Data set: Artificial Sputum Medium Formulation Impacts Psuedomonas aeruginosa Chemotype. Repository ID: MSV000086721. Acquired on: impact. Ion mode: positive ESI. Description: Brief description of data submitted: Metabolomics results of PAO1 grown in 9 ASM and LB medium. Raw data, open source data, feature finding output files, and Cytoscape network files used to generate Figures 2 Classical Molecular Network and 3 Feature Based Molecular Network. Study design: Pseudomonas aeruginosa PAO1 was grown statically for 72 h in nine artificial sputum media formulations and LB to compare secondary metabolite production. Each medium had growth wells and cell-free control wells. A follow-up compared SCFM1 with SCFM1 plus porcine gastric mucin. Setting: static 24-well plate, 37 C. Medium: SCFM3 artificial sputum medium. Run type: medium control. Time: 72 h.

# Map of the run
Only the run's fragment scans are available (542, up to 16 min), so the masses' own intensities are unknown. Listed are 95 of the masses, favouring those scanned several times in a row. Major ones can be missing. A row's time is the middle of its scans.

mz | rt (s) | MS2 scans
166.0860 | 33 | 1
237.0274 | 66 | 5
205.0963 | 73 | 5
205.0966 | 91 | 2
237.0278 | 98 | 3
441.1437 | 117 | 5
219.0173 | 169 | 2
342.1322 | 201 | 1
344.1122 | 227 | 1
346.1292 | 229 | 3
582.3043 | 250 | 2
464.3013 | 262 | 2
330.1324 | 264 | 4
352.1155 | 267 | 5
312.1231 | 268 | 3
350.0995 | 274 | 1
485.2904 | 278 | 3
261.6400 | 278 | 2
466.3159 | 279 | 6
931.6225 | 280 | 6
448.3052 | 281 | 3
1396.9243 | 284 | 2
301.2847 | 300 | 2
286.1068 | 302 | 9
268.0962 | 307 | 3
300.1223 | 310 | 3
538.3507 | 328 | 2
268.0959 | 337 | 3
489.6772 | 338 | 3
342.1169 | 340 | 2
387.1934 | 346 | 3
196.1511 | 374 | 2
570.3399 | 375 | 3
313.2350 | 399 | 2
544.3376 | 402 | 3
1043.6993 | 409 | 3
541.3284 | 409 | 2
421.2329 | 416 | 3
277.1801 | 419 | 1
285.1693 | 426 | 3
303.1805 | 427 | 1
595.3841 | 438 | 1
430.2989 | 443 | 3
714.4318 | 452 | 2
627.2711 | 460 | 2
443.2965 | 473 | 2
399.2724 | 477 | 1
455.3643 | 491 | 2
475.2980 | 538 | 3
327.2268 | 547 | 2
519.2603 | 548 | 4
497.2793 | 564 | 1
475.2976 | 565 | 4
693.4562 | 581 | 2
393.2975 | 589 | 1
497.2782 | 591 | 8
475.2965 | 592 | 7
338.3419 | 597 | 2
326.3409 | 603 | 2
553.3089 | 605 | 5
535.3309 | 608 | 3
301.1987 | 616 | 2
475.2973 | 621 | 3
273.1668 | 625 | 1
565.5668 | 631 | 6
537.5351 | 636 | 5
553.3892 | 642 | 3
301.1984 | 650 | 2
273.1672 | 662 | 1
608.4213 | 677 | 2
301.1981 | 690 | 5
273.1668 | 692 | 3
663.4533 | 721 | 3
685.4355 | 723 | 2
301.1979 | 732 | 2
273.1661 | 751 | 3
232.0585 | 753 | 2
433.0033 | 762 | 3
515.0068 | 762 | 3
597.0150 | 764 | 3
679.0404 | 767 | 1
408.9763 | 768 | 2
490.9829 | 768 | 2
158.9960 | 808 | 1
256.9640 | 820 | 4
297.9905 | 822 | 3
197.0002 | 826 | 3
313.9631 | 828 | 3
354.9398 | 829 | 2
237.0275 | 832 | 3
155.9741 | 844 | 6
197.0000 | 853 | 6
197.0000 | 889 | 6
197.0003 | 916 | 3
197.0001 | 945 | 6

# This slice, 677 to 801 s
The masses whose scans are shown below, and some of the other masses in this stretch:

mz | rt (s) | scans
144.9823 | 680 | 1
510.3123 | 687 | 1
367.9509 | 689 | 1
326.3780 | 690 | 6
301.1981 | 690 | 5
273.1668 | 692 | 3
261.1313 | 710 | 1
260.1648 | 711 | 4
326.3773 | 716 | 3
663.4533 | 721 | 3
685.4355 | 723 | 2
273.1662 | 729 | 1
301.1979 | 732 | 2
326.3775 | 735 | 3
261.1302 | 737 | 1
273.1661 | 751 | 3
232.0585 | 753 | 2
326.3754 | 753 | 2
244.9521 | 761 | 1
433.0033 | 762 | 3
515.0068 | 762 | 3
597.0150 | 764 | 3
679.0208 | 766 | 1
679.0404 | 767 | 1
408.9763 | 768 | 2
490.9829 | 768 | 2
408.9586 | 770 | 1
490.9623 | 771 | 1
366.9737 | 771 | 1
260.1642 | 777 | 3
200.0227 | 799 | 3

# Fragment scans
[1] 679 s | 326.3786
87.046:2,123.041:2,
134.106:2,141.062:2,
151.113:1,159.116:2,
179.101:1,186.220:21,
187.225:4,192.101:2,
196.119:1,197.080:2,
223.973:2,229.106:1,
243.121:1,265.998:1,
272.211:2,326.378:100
[M]+ of C22H48N; a weak lead is Didecyl-dimethylammonium, CCCCCCCCCC[N+](C)(C)CCCCCCCCCC or something close to it. Class: Organonitrogen compounds.
Peak formulas, by exact mass: 186.220 C12H28N+; 326.378 precursor
Chance of each structure for C22H48N [M]+: Didecyl-dimethylammonium, CCCCCCCCCC[N+](C)(C)CCCCCCCCCC, p=34%; none of these, p=66%

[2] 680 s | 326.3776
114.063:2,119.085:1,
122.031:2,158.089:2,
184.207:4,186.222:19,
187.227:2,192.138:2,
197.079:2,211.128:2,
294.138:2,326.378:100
[M]+ of C22H48N; a weak lead is Didecyl-dimethylammonium, CCCCCCCCCC[N+](C)(C)CCCCCCCCCC or something close to it. Class: Organonitrogen compounds.
Peak formulas, by exact mass: 184.207 C12H26N+; 186.222 C12H28N+; 326.378 precursor

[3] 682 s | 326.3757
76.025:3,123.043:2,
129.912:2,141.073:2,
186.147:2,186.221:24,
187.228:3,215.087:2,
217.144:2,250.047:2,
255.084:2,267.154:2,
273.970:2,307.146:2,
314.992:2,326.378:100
[M]+ of C22H48N; a weak lead is Didecyl-dimethylammonium, CCCCCCCCCC[N+](C)(C)CCCCCCCCCC or something close to it.
Peak formulas, by exact mass: 186.221 C12H28N+; 326.378 precursor
Chance of each structure for C22H48N [M]+: Didecyl-dimethylammonium, CCCCCCCCCC[N+](C)(C)CCCCCCCCCC, p=34%; none of these, p=66%

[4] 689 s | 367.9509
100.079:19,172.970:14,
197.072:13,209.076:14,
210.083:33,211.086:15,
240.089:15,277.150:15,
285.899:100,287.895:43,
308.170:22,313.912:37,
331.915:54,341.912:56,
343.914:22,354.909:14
Reads as inorganic or metal-containing ion.

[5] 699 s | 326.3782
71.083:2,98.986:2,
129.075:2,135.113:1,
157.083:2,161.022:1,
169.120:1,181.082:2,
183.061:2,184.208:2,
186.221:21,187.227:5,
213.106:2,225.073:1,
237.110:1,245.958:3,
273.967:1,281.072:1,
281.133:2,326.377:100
[M]+ of C22H48N; a weak lead is Didecyl-dimethylammonium, CCCCCCCCCC[N+](C)(C)CCCCCCCCCC or something close to it. Class: Organonitrogen compounds. This scan alone may not settle the call.
Peak formulas, by exact mass: 186.221 C12H28N+; 326.377 precursor
Chance of each structure for C22H48N [M]+: Didecyl-dimethylammonium, CCCCCCCCCC[N+](C)(C)CCCCCCCCCC, p=27%; none of these, p=73%

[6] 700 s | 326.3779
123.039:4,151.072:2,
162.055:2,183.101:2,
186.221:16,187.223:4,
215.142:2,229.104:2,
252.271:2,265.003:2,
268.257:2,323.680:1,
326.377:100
[M]+ of C22H48N; a weak lead is Didecyl-dimethylammonium, CCCCCCCCCC[N+](C)(C)CCCCCCCCCC or something close to it.

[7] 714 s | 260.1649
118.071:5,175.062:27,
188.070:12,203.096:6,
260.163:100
[M+H]+ of C16H21NO2, probably 2-heptyl-3-hydroxy-4(1H)-Quinolone, CCCCCCCc1nc2ccccc2c(O)c1O. Class: Quinolines and derivatives.
Peak formulas, by exact mass: 188.070 C11H10NO2+ (piece *CCc1nc2ccccc2c(O)c1O); 260.163 precursor
Chance of each structure for C16H21NO2 [M+H]+: 2-heptyl-3-hydroxy-4(1H)-Quinolone, CCCCCCCc1nc2ccccc2c(O)c1O, p=77%; none of these, p=23%

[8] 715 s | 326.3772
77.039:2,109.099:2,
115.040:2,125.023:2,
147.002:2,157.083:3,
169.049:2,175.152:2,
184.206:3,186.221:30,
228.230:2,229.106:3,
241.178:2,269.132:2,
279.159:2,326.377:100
Likely Didecyl-dimethylammonium, CCCCCCCCCC[N+](C)(C)CCCCCCCCCC or a close isomer (C22H48N, [M]+). Class: Organonitrogen compounds.
Peak formulas, by exact mass: 184.206 C12H26N+; 186.221 C12H28N+; 326.377 precursor
Chance of each structure for C22H48N [M]+: Didecyl-dimethylammonium, CCCCCCCCCC[N+](C)(C)CCCCCCCCCC, p=34%; none of these, p=66%

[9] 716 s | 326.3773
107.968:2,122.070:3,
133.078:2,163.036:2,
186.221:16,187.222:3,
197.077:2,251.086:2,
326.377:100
[M]+ of C22H48N; a weak lead is Didecyl-dimethylammonium, CCCCCCCCCC[N+](C)(C)CCCCCCCCCC or something close to it. Class: Organonitrogen compounds.
Peak formulas, by exact mass: 186.221 C12H28N+; 326.377 precursor

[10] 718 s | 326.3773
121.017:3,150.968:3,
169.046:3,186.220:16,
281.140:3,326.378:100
The ion is C22H48N+. This scan alone may not settle the call.

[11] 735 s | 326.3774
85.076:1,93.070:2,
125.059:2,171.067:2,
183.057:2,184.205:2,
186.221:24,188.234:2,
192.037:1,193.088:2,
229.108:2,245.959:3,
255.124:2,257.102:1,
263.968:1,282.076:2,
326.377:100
Likely Didecyl-dimethylammonium, CCCCCCCCCC[N+](C)(C)CCCCCCCCCC or a close isomer (C22H48N, [M]+). Class: Organonitrogen compounds.
Peak formulas, by exact mass: 184.205 C12H26N+; 186.221 C12H28N+; 326.377 precursor
Chance of each structure for C22H48N [M]+: Didecyl-dimethylammonium, CCCCCCCCCC[N+](C)(C)CCCCCCCCCC, p=34%; none of these, p=66%

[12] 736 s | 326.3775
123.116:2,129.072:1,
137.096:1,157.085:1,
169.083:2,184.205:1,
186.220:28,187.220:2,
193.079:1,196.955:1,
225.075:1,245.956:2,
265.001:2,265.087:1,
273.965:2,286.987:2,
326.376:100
Likely Didecyl-dimethylammonium, CCCCCCCCCC[N+](C)(C)CCCCCCCCCC or a close isomer (C22H48N, [M]+). Class: Organonitrogen compounds.
Peak formulas, by exact mass: 184.205 C12H26N+; 186.220 C12H28N+; 326.376 precursor
Chance of each structure for C22H48N [M]+: Didecyl-dimethylammonium, CCCCCCCCCC[N+](C)(C)CCCCCCCCCC, p=34%; none of these, p=66%

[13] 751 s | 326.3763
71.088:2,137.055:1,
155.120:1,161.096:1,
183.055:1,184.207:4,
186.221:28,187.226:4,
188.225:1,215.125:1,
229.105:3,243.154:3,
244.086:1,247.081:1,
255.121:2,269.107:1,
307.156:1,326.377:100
[M]+ of C22H48N; a weak lead is Didecyl-dimethylammonium, CCCCCCCCCC[N+](C)(C)CCCCCCCCCC or something close to it. Class: Organonitrogen compounds. This scan alone may not settle the call.
Peak formulas, by exact mass: 184.207 C12H26N+; 186.221 C12H28N+; 326.377 precursor
Chance of each structure for C22H48N [M]+: Didecyl-dimethylammonium, CCCCCCCCCC[N+](C)(C)CCCCCCCCCC, p=38%; none of these, p=62%

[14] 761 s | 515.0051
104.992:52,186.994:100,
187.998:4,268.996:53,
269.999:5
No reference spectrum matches. Tentative formulas, best first: C18H15N2O12S2+ 0.19.

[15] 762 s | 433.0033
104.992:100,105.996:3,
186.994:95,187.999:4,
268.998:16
Reads as salt cluster ion (C10H15O10Na6+).

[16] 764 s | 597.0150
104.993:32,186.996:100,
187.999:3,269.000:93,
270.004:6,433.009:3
Reads as salt cluster ion (C14H21O14Na8+).

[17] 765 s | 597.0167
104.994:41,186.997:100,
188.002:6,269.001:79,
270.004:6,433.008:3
Reads as salt cluster ion (C14H21O14Na8+). This scan alone may not settle the call.

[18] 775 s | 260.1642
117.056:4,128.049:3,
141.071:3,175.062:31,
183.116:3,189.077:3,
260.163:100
[M+H]+ of C16H21NO2, probably 2-heptyl-3-hydroxy-4(1H)-Quinolone, CCCCCCCc1nc2ccccc2c(O)c1O. Class: Quinolines and derivatives.
Peak formulas, by exact mass: 128.049 C9H6N+; 141.071 C11H9+; 183.116 C14H15+ loss of C2H7NO2; 260.163 precursor
Chance of each structure for C16H21NO2 [M+H]+: 2-heptyl-3-hydroxy-4(1H)-Quinolone, CCCCCCCc1nc2ccccc2c(O)c1O, p=71%; none of these, p=29%

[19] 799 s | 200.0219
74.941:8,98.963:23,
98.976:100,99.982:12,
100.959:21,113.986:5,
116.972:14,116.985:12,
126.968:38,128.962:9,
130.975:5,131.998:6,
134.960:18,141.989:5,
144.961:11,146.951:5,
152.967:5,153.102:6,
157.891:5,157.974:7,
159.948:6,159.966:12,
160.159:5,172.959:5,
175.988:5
Reads as inorganic or metal-containing ion.

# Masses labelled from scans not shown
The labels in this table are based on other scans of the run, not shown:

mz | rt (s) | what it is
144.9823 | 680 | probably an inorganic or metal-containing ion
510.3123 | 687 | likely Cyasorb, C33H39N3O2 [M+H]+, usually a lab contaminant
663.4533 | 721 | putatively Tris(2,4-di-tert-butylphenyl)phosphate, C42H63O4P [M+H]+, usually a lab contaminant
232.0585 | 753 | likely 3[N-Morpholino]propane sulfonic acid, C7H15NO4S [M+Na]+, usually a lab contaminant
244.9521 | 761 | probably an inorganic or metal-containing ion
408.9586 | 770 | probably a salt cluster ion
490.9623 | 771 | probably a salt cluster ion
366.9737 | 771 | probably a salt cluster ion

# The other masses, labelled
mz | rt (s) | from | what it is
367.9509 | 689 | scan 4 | probably an inorganic or metal-containing ion
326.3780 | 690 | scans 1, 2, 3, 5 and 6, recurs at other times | tentatively Didecyl-dimethylammonium or an isomer, C22H48N [M]+, usually a lab contaminant (perhaps background, or a peak's tail)
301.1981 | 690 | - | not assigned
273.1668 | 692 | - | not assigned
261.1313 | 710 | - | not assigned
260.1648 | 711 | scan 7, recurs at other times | likely 2-heptyl-3-hydroxy-4(1H)-Quinolone, C16H21NO2 [M+H]+ (perhaps background, or a peak's tail)
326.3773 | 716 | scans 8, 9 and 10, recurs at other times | likely Didecyl-dimethylammonium or an isomer, C22H48N [M]+, usually a lab contaminant (perhaps background, or a peak's tail)
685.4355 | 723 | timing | probably [M+Na]+ of the molecule that gives 663.4533 (putatively Tris(2,4-di-tert-butylphenyl)phosphate), usually a lab contaminant
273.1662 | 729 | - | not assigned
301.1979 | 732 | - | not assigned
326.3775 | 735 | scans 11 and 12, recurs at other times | likely Didecyl-dimethylammonium or an isomer, C22H48N [M]+, usually a lab contaminant (perhaps background, or a peak's tail)
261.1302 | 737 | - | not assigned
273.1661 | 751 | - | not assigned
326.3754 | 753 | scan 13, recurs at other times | tentatively Didecyl-dimethylammonium or an isomer, C22H48N [M]+, usually a lab contaminant (perhaps background, or a peak's tail)
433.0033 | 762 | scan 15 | probably a salt cluster ion
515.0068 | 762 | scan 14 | not assigned
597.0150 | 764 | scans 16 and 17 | probably a salt cluster ion
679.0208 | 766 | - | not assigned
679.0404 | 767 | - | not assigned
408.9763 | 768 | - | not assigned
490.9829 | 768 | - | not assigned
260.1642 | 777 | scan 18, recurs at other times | likely 2-heptyl-3-hydroxy-4(1H)-Quinolone, C16H21NO2 [M+H]+ (perhaps background, or a peak's tail)
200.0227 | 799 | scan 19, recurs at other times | probably an inorganic or metal-containing ion (perhaps background, or a peak's tail)

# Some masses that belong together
- At 721 s, 2 masses probably come from one molecule, putatively Tris(2,4-di-tert-butylphenyl)phosphate (C42H63O4P), usually a lab contaminant: 663.4533 [M+H]+ and 685.4355 [M+Na]+.